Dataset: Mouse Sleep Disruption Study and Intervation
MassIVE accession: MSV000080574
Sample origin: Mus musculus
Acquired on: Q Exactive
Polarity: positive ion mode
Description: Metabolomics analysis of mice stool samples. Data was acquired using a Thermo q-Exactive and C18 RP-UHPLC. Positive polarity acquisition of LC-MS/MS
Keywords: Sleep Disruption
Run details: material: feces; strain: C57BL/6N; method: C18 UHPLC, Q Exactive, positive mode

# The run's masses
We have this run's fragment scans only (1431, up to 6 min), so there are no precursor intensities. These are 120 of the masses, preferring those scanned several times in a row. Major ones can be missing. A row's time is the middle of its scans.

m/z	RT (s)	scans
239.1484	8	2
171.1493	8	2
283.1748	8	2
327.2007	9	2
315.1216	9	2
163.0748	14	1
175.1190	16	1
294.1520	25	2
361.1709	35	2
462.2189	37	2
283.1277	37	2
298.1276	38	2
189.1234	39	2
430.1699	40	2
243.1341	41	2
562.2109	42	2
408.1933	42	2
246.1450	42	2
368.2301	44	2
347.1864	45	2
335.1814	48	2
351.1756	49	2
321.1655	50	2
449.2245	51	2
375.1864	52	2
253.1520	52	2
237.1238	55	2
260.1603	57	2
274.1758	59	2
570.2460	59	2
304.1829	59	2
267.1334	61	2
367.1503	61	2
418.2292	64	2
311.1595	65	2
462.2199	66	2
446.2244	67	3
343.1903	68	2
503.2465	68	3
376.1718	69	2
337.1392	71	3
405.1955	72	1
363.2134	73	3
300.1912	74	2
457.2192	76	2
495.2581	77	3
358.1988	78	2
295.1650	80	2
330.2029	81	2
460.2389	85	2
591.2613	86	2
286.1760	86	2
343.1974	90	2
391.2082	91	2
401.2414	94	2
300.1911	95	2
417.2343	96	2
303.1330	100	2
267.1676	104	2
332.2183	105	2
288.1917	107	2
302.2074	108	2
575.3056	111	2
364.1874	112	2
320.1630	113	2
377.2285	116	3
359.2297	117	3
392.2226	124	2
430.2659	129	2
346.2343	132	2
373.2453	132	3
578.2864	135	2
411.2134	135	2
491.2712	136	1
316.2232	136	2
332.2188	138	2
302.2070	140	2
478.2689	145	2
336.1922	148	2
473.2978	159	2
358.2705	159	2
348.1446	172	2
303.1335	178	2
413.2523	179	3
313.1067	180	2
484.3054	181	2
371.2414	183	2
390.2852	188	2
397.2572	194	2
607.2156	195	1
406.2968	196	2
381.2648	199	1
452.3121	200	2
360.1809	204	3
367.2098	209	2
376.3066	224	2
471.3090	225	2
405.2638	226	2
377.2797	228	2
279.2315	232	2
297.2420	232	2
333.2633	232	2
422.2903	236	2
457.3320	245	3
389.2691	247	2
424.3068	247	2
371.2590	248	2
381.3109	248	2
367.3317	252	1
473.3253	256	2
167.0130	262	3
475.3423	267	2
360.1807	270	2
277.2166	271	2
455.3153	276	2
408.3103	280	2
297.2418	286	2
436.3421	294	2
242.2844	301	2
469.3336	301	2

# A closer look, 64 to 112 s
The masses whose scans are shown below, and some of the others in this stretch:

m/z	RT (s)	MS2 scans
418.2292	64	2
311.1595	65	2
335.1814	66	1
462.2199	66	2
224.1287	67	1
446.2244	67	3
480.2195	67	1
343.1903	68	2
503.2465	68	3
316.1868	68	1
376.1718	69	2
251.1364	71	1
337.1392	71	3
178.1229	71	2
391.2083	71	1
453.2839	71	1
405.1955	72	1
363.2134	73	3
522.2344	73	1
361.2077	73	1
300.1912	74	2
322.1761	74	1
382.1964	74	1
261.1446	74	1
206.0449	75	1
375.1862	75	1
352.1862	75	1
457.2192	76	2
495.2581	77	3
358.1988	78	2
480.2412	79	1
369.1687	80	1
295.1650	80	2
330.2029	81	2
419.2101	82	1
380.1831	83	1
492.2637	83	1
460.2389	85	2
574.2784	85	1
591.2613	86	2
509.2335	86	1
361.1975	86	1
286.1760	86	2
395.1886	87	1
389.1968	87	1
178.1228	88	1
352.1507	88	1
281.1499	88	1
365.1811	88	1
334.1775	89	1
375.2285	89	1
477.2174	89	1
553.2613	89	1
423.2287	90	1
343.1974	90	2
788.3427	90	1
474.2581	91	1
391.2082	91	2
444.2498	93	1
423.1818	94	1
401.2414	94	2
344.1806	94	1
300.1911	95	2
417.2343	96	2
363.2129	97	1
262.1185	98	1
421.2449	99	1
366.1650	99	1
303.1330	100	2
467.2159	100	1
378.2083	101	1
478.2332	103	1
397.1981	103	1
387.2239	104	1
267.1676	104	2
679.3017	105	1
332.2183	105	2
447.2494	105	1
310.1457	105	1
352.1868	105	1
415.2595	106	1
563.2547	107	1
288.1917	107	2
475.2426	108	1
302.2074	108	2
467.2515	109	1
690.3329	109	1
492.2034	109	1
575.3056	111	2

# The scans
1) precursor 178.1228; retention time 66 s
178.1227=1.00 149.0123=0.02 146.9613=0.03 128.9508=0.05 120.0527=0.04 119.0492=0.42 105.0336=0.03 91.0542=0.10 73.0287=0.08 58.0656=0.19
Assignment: [M]+ of C11H16NO; a weak lead is trimethyl(phenacyl)azanium, C[N+](C)(C)CC(=O)c1ccccc1 or something close to it. Confidence 0.51.
Peak formulas, by exact mass: 58.0656 C3H8N+; 91.0542 C7H7+ (loss of C4H9NO); 105.0336 C7H5O+ (loss of C4H11N); 119.0492 C8H7O+ (loss of C3H9N); 178.1227 C11H16NO+ precursor
Possible structures for C11H16NO [M]+ (probability): trimethyl(phenacyl)azanium, C[N+](C)(C)CC(=O)c1ccccc1 (0.44); none of these (0.56)

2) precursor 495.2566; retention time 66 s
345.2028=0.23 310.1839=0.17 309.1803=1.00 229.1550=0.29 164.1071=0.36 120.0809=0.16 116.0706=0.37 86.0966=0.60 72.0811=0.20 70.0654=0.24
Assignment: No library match. Formula: undetermined. Low-mass fragments fit 116.0706 C5H10NO2+, 86.0966 C5H12N+, 72.0811 C4H10N+, 70.0654 C4H8N+.

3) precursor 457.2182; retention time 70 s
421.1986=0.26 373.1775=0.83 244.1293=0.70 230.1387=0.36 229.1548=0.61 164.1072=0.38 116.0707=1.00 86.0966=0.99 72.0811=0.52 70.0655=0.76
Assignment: Ion C21H33N2O9+, likely [M+H]+ of C21H32N2O9; structure open. This scan alone may not settle the call. Confidence 0.71.
Peak formulas, by exact mass: 70.0655 C4H8N+; 72.0811 C4H10N+; 86.0966 C5H12N+; 116.0707 C5H10NO2+; 164.1072 C10H14NO+; 229.1548 C11H21N2O3+; 230.1387 C11H20NO4+; 373.1775 C20H25N2O5+; 421.1986 C21H29N2O7+ (loss of 2 H2O)

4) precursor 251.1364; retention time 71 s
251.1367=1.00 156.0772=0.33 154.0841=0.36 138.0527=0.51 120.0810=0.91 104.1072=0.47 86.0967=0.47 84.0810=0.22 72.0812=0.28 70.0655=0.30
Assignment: Ion C11H20N2NaO3+, likely [M+Na]+ of C11H20N2O3; structure open. Confidence 0.72. Class: Carboxylic acids and derivatives. This scan alone may not settle the call.
Peak formulas, by exact mass: 70.0655 C4H8N+; 72.0812 C4H10N+; 84.0810 C5H10N+; 86.0967 C5H12N+; 104.1072 C5H14NO+; 138.0527 C5H9NNaO2+; 154.0841 C6H13NNaO2+ (loss of C5H7NO); 251.1367 C11H20N2NaO3+ precursor

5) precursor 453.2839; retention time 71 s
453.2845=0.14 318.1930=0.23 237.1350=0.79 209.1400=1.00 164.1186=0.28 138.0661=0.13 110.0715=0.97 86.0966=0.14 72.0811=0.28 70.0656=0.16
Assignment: Ion C21H37N6O5+, likely [M+H]+ of C21H36N6O5; structure open. Confidence 0.89.
Peak formulas, by exact mass: 70.0656 C4H8N+; 72.0811 C4H10N+; 86.0966 C5H12N+; 110.0715 C5H8N3+; 138.0661 C6H8N3O+; 164.1186 C9H14N3+; 209.1400 C10H17N4O+; 237.1350 C11H17N4O2+; 318.1930 C16H24N5O2+; 453.2845 C21H37N6O5+ precursor
Possible structures for C21H36N6O5 [M+H]+ (probability): CC(C)C(NC(=O)C(NC(=O)C(NC(=O)C(N)Cc1cnc[nH]1)C(C)C)C(C)C)C(=O)O (in silico) (0.16); none of these (0.84)

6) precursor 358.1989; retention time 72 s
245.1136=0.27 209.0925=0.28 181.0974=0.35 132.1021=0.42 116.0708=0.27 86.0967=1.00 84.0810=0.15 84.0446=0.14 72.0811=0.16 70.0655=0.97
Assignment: Ion C16H28N3O6+, likely [M+H]+ of C16H27N3O6; structure open. Confidence 0.97. Class: Carboxylic acids and derivatives.
Peak formulas, by exact mass: 70.0655 C4H8N+; 72.0811 C4H10N+; 84.0446 C4H6NO+; 84.0810 C5H10N+; 86.0967 C5H12N+; 116.0708 C5H10NO2+; 132.1021 C6H14NO2+; 181.0974 C9H13N2O2+; 209.0925 C10H13N2O3+; 245.1136 C10H17N2O5+
Possible structures for C16H27N3O6 [M+H]+ (probability): Pro-Glu-Ile, CCC(C)C(NC(=O)C(CCC(=O)O)NC(=O)C1CCCN1)C(=O)O (0.12); Glu-Ile-Pro, CCC(C)C(NC(=O)C(N)CCC(=O)O)C(=O)N1CCCC1C(=O)O (0.03); none of these (0.85)

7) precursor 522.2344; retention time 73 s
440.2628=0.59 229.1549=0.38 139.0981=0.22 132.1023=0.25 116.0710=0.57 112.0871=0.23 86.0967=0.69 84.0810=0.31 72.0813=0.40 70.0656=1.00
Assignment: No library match. Formula: undetermined. Low-mass fragments fit 116.0710 C5H10NO2+, 86.0967 C5H12N+, 84.0810 C5H10N+, 72.0813 C4H10N+, 70.0656 C4H8N+.

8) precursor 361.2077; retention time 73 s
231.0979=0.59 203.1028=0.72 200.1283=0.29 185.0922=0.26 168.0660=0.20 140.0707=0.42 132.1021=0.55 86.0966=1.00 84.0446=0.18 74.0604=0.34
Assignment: Ion formula probably C15H29N4O6+. This scan alone may not settle the call. Confidence 0.73.
Peak formulas, by exact mass: 74.0604 C3H8NO+; 84.0446 C4H6NO+; 86.0966 C5H12N+; 132.1021 C6H14NO2+; 140.0707 C7H10NO2+; 168.0660 C8H10NO3+; 185.0922 C8H13N2O3+; 200.1283 C10H18NO3+; 203.1028 C8H15N2O4+; 231.0979 C9H15N2O5+
Possible structures for C15H28N4O6 [M+H]+ (probability): Thr-Gln-Leu, CC(C)CC(NC(=O)C(CCC(N)=O)NC(=O)C(N)C(C)O)C(=O)O (0.11); Thr-Gln-Ile, CCC(C)C(NC(=O)C(CCC(N)=O)NC(=O)C(N)C(C)O)C(=O)O (0.06); none of these (0.83)

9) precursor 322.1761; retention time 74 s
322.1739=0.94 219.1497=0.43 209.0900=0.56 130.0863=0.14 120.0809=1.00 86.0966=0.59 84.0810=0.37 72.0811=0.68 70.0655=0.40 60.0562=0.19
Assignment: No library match. Candidate ion formulas, none certain: C16H24N3O4+, score 0.23. Low-mass fragments fit 86.0966 C5H12N+, 84.0810 C5H10N+, 72.0811 C4H10N+, 70.0655 C4H8N+.

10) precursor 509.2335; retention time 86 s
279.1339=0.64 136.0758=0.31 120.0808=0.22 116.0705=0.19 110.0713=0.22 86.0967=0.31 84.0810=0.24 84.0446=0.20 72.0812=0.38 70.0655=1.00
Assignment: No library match. Formula: undetermined. Low-mass fragments fit 116.0705 C5H10NO2+, 86.0967 C5H12N+, 84.0810 C5H10N+, 84.0446 C4H6NO+, 72.0812 C4H10N+, 70.0655 C4H8N+.

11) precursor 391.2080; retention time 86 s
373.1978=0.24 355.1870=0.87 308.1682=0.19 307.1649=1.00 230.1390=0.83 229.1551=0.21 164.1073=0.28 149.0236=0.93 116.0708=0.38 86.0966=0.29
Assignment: Ion C17H31N2O8+, likely [M+H]+ of C17H30N2O8; structure open. This scan alone may not settle the call. Confidence 0.90.
Peak formulas, by exact mass: 86.0966 C5H12N+; 116.0708 C5H10NO2+; 149.0236 C8H5O3+; 164.1073 C10H14NO+; 229.1551 C11H21N2O3+; 230.1390 C11H20NO4+; 307.1649 C16H23N2O4+; 355.1870 C17H27N2O6+ (loss of 2 H2O); 373.1978 C17H29N2O7+ (loss of H2O)
Possible structures for C17H30N2O8 [M+H]+ (probability): CC(C)CC(NCC(=O)C(O)C(O)C(O)CO)C(=O)N1CCCC1C(=O)O (in silico) (0.13); none of these (0.87)

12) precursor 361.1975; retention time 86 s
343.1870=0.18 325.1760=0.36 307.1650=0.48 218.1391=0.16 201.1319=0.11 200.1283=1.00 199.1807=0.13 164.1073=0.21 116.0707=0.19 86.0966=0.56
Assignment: Ion C16H29N2O7+, likely [M+H]+ of C16H28N2O7; structure open. Confidence 0.90.
Peak formulas, by exact mass: 86.0966 C5H12N+; 116.0707 C5H10NO2+; 164.1073 C10H14NO+; 199.1807 C11H23N2O+; 200.1283 C10H18NO3+; 218.1391 C10H20NO4+; 307.1650 C16H23N2O4+ (loss of 3 H2O); 325.1760 C16H25N2O5+ (loss of 2 H2O); 343.1870 C16H27N2O6+ (loss of H2O)

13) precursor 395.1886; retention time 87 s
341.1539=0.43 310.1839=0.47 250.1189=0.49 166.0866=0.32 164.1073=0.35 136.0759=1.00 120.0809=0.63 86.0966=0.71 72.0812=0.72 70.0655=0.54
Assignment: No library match. Formula: undetermined. Low-mass fragments fit 86.0966 C5H12N+, 72.0812 C4H10N+, 70.0655 C4H8N+.

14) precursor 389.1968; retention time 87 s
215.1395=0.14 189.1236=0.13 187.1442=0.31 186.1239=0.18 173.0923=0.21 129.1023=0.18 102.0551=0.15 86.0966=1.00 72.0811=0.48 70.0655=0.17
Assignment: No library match. Formula: undetermined. Low-mass fragments fit 102.0551 C4H8NO2+, 86.0966 C5H12N+, 72.0811 C4H10N+, 70.0655 C4H8N+.

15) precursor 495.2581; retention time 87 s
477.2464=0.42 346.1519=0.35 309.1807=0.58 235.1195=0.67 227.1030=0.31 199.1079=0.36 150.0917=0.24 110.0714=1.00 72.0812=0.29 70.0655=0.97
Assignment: Ion C22H35N6O7+, likely [M+H]+ of C22H34N6O7; structure open. Confidence 0.86.
Peak formulas, by exact mass: 70.0655 C4H8N+; 72.0812 C4H10N+; 110.0714 C5H8N3+; 150.0917 C9H12NO+; 199.1079 C9H15N2O3+; 235.1195 C11H15N4O2+; 309.1807 C16H25N2O4+; 346.1519 C16H20N5O4+; 477.2464 C22H33N6O6+ (loss of H2O)
Possible structures for C22H34N6O7 [M+H]+ (probability): CCC(C)C(NC(=O)C(CCC(=O)O)NC(=O)C1CCCN1C(=O)C(N)Cc1cnc[nH]1)C(=O)O (in silico) (0.07); CC(C)CC(NC(=O)C(CCC(=O)O)NC(=O)C1CCCN1C(=O)C(N)Cc1cnc[nH]1)C(=O)O (in silico) (0.06); none of these (0.87)

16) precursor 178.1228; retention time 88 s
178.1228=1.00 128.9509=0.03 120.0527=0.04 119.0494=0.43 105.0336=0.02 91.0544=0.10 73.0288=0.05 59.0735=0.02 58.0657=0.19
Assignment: Likely trimethyl(phenacyl)azanium, C[N+](C)(C)CC(=O)c1ccccc1 (C11H16NO, [M]+). Confidence 0.76.
Peak formulas, by exact mass: 58.0657 C3H8N+ dimethyliminium; 91.0544 C7H7+ (loss of C4H9NO); 105.0336 C7H5O+ benzoyl; 119.0494 C8H7O+ (*CC(=O)c1ccccc1); 178.1228 C11H16NO+ precursor
Possible structures for C11H16NO [M]+ (probability): trimethyl(phenacyl)azanium, C[N+](C)(C)CC(=O)c1ccccc1 (0.76); none of these (0.24)

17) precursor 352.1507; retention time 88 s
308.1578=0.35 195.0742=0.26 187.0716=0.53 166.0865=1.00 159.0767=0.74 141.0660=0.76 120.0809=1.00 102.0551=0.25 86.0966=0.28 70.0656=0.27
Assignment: [M+H]+ of C16H21N3O6; a weak lead is Gly-Glu-Phe, NCC(=O)NC(CCC(=O)O)C(=O)NC(Cc1ccccc1)C(=O)O or something close to it. Confidence 0.65.
Peak formulas, by exact mass: 70.0656 C4H8N+; 86.0966 C5H12N+; 102.0551 C4H8NO2+; 141.0660 C6H9N2O2+; 159.0767 C6H11N2O3+; 166.0865 C9H12NO2+; 187.0716 C7H11N2O4+

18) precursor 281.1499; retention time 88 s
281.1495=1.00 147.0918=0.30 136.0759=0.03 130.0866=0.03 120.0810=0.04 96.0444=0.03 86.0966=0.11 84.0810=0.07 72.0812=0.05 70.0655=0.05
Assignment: Ion formula probably C14H21N2O4+. Confidence 0.82.
Peak formulas, by exact mass: 70.0655 C4H8N+; 72.0812 C4H10N+; 84.0810 C5H10N+; 86.0966 C5H12N+; 96.0444 C5H6NO+; 130.0866 C6H12NO2+; 136.0759 C8H10NO+; 147.0918 C9H11N2+; 281.1495 C14H21N2O4+ precursor

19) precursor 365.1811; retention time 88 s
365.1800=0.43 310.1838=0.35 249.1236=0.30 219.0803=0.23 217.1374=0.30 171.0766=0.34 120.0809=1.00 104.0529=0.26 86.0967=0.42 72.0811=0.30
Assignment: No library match. Formula: undetermined. Low-mass fragments fit 86.0967 C5H12N+, 72.0811 C4H10N+.

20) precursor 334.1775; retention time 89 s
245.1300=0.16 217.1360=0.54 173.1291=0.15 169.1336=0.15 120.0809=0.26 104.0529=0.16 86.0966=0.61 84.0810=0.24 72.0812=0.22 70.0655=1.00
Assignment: Ion formula probably C17H24N3O4+. Confidence 0.64.
Peak formulas, by exact mass: 70.0655 C4H8N+; 72.0812 C4H10N+; 84.0810 C5H10N+; 86.0966 C5H12N+; 169.1336 C9H17N2O+; 173.1291 C8H17N2O2+; 245.1300 C14H17N2O2+ (loss of C3H7NO2)

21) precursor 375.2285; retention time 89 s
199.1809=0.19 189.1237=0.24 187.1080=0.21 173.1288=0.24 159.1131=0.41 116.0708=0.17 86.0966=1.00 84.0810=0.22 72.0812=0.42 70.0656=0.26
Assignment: Ion formula probably C21H31N2O4+. Confidence 0.55.
Peak formulas, by exact mass: 70.0656 C4H8N+; 72.0812 C4H10N+; 84.0810 C5H10N+; 86.0966 C5H12N+; 116.0708 C5H10NO2+; 159.1131 C7H15N2O2+; 173.1288 C8H17N2O2+; 187.1080 C8H15N2O3+; 189.1237 C8H17N2O3+; 199.1809 C11H23N2O+

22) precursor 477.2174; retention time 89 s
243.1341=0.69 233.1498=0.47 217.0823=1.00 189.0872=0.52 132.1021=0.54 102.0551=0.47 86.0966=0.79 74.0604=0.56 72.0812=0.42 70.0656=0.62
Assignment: Ion formula probably C19H33N4O10+. Confidence 0.65.
Peak formulas, by exact mass: 70.0656 C4H8N+; 72.0812 C4H10N+; 74.0604 C3H8NO+; 86.0966 C5H12N+; 102.0551 C4H8NO2+; 132.1021 C6H14NO2+; 189.0872 C7H13N2O4+; 217.0823 C8H13N2O5+; 233.1498 C10H21N2O4+; 243.1341 C11H19N2O4+

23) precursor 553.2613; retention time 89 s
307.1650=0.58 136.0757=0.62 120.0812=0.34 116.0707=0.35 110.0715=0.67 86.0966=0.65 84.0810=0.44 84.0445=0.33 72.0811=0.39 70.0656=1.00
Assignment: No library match. Formula: undetermined. Low-mass fragments fit 116.0707 C5H10NO2+, 86.0966 C5H12N+, 84.0810 C5H10N+, 84.0445 C4H6NO+, 72.0811 C4H10N+, 70.0656 C4H8N+.

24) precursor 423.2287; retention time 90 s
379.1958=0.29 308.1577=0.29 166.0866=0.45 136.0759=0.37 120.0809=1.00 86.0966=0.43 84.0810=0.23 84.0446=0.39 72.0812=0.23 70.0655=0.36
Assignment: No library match. Formula: undetermined. Low-mass fragments fit 86.0966 C5H12N+, 84.0810 C5H10N+, 84.0446 C4H6NO+, 72.0812 C4H10N+, 70.0655 C4H8N+.

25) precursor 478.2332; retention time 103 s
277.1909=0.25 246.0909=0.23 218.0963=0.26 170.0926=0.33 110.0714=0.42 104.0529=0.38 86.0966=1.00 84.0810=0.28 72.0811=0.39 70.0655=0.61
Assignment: Ion C19H36N5O7S+, likely [M+H]+ of C19H35N5O7S; structure open. This scan alone may not settle the call. Confidence 0.91.
Peak formulas, by exact mass: 70.0655 C4H8N+; 72.0811 C4H10N+; 84.0810 C5H10N+; 86.0966 C5H12N+; 104.0529 C4H10NS+; 110.0714 C5H8N3+; 170.0926 C7H12N3O2+; 277.1909 C16H25N2O2+

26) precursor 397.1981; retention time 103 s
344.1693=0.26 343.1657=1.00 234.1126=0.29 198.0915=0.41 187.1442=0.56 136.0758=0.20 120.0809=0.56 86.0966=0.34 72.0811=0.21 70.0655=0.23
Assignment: Ion C19H29N2O7+, likely [M+H]+ of C19H28N2O7; structure open. This scan alone may not settle the call. Confidence 0.85.
Peak formulas, by exact mass: 70.0655 C4H8N+; 72.0811 C4H10N+; 86.0966 C5H12N+; 136.0758 C8H10NO+; 187.1442 C9H19N2O2+; 198.0915 C13H12NO+; 234.1126 C13H16NO3+; 343.1657 C19H23N2O4+ (loss of 3 H2O)

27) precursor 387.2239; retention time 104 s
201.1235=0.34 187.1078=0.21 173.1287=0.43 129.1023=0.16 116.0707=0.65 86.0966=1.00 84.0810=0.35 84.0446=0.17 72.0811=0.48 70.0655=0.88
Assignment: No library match. Candidate ion formulas, none certain: C17H31N4O6+, score 0.67. Top candidate: [M+H]+ of C17H30N4O6. Assuming C17H31N4O6+: assigned product ions: 201.1235 C9H17N2O3+, 187.1078 C8H15N2O3+, 173.1287 C8H17N2O2+, 129.1023 C6H13N2O+, 116.0707 C5H10NO2+, 86.0966 C5H12N+, 84.0810 C5H10N+, 84.0446 C4H6NO+, 72.0811 C4H10N+, 70.0655 C4H8N+.

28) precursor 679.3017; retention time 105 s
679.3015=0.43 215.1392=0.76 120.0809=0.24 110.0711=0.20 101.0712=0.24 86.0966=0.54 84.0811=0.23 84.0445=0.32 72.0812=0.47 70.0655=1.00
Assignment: Ion C27H44N8NaO11+, likely [M+Na]+ of C27H44N8O11; structure open. Another ion of the same compound would help confirm this. Confidence 0.88.
Peak formulas, by exact mass: 70.0655 C4H8N+; 72.0812 C4H10N+; 84.0445 C4H6NO+; 84.0811 C5H10N+; 86.0966 C5H12N+; 101.0712 C4H9N2O+; 110.0711 C5H8N3+; 215.1392 C10H19N2O3+; 679.3015 C27H44N8NaO11+ precursor

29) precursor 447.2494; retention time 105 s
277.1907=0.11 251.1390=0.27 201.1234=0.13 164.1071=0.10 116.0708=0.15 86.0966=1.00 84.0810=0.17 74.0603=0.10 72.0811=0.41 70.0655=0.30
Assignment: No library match. Candidate ion formulas, none certain: C24H35N2O6+, score 0.24. Low-mass fragments fit 116.0708 C5H10NO2+, 86.0966 C5H12N+, 84.0810 C5H10N+, 74.0603 C3H8NO+, 72.0811 C4H10N+, 70.0655 C4H8N+.

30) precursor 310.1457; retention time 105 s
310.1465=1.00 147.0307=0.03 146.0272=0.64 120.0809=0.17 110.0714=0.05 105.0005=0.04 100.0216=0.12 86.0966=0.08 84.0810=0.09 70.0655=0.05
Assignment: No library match. Candidate ion formulas, none certain: C16H24NO3S+, score 0.27. Low-mass fragments fit 86.0966 C5H12N+, 84.0810 C5H10N+, 70.0655 C4H8N+.

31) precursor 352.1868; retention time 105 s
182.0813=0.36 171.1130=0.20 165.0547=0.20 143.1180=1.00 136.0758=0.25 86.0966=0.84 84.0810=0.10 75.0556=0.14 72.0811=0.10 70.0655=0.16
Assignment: Ion C17H26N3O5+, likely [M+H]+ of C17H25N3O5; structure open. Confidence 1.00.
Peak formulas, by exact mass: 70.0655 C4H8N+; 72.0811 C4H10N+; 75.0556 C2H7N2O+; 84.0810 C5H10N+; 86.0966 C5H12N+; 136.0758 C8H10NO+; 143.1180 C7H15N2O+; 165.0547 C9H9O3+; 171.1130 C8H15N2O2+; 182.0813 C9H12NO3+
Possible structures for C17H25N3O5 [M+H]+ (probability): Gly-Leu-Tyr, CC(C)CC(NC(=O)CN)C(=O)NC(Cc1ccc(O)cc1)C(=O)O (0.07); Gly-Ile-Tyr, CCC(C)C(NC(=O)CN)C(=O)NC(Cc1ccc(O)cc1)C(=O)O (0.06); Ile-Gly-Tyr, CCC(C)C(N)C(=O)NCC(=O)NC(Cc1ccc(O)cc1)C(=O)O (0.06); Leu-Gly-Tyr, CC(C)CC(N)C(=O)NCC(=O)NC(Cc1ccc(O)cc1)C(=O)O (0.05); none of these (0.76)

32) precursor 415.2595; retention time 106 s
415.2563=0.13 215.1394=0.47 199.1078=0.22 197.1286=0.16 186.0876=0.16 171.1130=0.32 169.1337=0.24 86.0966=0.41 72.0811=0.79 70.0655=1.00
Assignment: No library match. Candidate ion formulas, none certain: C24H35N2O4+, score 0.31. Low-mass fragments fit 86.0966 C5H12N+, 72.0811 C4H10N+, 70.0655 C4H8N+.

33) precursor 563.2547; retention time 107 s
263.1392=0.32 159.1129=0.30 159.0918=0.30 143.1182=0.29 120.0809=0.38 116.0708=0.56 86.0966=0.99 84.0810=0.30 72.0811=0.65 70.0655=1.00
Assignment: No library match. Formula: undetermined. Low-mass fragments fit 159.0918 C10H11N2+, 116.0708 C5H10NO2+, 86.0966 C5H12N+, 84.0810 C5H10N+, 72.0811 C4H10N+, 70.0655 C4H8N+.

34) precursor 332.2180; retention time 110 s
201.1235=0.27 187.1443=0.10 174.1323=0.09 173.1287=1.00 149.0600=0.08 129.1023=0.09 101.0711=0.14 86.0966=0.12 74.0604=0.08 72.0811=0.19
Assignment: Ion C15H30N3O5+, likely [M+H]+ of C15H29N3O5; structure open. Confidence 0.97.
Peak formulas, by exact mass: 72.0811 C4H10N+; 74.0604 C3H8NO+; 86.0966 C5H12N+; 101.0711 C4H9N2O+; 129.1023 C6H13N2O+; 149.0600 C9H9O2+; 173.1287 C8H17N2O2+; 187.1443 C9H19N2O2+; 201.1235 C9H17N2O3+
Possible structures for C15H29N3O5 [M+H]+ (probability): Thr-Val-Leu, CC(C)CC(NC(=O)C(NC(=O)C(N)C(C)O)C(C)C)C(=O)O (0.20); Thr-Val-Ile, CCC(C)C(NC(=O)C(NC(=O)C(N)C(C)O)C(C)C)C(=O)O (0.14); none of these (0.66)

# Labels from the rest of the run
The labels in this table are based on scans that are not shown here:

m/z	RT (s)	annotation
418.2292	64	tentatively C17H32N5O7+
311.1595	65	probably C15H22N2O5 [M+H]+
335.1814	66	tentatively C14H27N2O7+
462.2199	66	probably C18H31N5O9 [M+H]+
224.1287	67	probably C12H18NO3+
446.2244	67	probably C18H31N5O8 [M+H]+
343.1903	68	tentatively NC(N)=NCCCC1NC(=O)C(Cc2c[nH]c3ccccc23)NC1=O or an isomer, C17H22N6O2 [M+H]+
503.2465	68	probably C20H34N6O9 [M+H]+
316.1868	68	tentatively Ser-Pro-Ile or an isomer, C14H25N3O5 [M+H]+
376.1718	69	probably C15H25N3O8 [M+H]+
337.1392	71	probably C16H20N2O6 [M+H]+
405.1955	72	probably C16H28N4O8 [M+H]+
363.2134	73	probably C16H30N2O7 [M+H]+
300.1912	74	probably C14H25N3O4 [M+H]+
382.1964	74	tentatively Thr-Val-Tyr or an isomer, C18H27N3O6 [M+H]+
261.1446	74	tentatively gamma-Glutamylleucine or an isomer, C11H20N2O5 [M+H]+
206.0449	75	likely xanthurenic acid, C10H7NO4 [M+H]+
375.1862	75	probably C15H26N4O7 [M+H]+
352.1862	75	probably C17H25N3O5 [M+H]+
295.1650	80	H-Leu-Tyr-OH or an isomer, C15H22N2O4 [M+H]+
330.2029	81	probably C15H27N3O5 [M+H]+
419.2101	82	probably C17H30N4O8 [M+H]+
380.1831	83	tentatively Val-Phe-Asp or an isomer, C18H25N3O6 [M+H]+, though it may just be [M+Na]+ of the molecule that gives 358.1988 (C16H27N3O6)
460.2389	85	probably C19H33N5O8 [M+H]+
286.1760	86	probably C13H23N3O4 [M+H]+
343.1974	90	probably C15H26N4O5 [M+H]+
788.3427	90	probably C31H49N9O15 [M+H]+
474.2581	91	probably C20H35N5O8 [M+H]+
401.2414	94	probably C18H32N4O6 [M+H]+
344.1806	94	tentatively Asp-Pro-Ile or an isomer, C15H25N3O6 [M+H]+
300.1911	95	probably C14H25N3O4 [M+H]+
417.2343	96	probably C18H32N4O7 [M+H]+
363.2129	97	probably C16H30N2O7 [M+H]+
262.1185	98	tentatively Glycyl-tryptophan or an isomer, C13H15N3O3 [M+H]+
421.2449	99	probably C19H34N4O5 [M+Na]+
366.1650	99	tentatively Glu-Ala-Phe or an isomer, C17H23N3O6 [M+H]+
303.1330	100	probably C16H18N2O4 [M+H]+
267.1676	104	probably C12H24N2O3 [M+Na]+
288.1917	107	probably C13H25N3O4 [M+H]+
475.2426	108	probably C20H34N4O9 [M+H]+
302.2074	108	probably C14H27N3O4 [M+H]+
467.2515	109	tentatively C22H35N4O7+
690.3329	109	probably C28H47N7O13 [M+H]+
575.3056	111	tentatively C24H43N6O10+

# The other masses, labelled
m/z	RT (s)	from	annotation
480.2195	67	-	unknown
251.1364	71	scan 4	probably C11H20N2O3 [M+Na]+
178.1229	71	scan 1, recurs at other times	tentatively trimethyl(phenacyl)azanium or an isomer, C11H16NO [M]+ (perhaps background, or a peak's tail)
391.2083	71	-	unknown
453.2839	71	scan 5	probably C21H36N6O5 [M+H]+
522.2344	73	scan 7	unknown
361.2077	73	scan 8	tentatively C15H29N4O6+
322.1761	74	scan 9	unknown
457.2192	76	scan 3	probably C21H32N2O9 [M+H]+
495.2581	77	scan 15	probably C22H34N6O7 [M+H]+
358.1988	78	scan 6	probably C16H27N3O6 [M+H]+
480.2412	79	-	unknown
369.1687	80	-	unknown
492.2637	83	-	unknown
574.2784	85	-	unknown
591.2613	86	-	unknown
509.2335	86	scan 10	unknown
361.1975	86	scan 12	probably C16H28N2O7 [M+H]+
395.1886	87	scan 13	unknown
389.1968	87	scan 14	unknown
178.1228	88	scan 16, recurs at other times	likely trimethyl(phenacyl)azanium, C11H16NO [M]+ (perhaps background, or a peak's tail)
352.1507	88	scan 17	tentatively Gly-Glu-Phe or an isomer, C16H21N3O6 [M+H]+
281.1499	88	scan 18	tentatively C14H21N2O4+
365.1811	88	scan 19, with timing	probably [M+Na]+ of the molecule that gives 343.1974 (C15H26N4O5)
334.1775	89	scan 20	tentatively C17H24N3O4+
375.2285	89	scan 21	tentatively C21H31N2O4+
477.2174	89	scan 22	tentatively C19H33N4O10+
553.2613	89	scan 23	unknown
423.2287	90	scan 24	unknown
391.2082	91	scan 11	probably C17H30N2O8 [M+H]+
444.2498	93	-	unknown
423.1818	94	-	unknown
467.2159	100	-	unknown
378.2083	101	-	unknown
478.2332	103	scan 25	probably C19H35N5O7S [M+H]+
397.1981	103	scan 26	probably C19H28N2O7 [M+H]+
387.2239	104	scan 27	unknown
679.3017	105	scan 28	probably C27H44N8O11 [M+Na]+
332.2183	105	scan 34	probably C15H29N3O5 [M+H]+
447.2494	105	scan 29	unknown
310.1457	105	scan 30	unknown
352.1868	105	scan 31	probably C17H25N3O5 [M+H]+
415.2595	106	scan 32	unknown
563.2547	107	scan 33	unknown
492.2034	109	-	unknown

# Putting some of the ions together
- At 90 s, 2 masses probably come from one molecule, C15H26N4O5: 343.1974 [M+H]+ and 365.1811 [M+Na]+.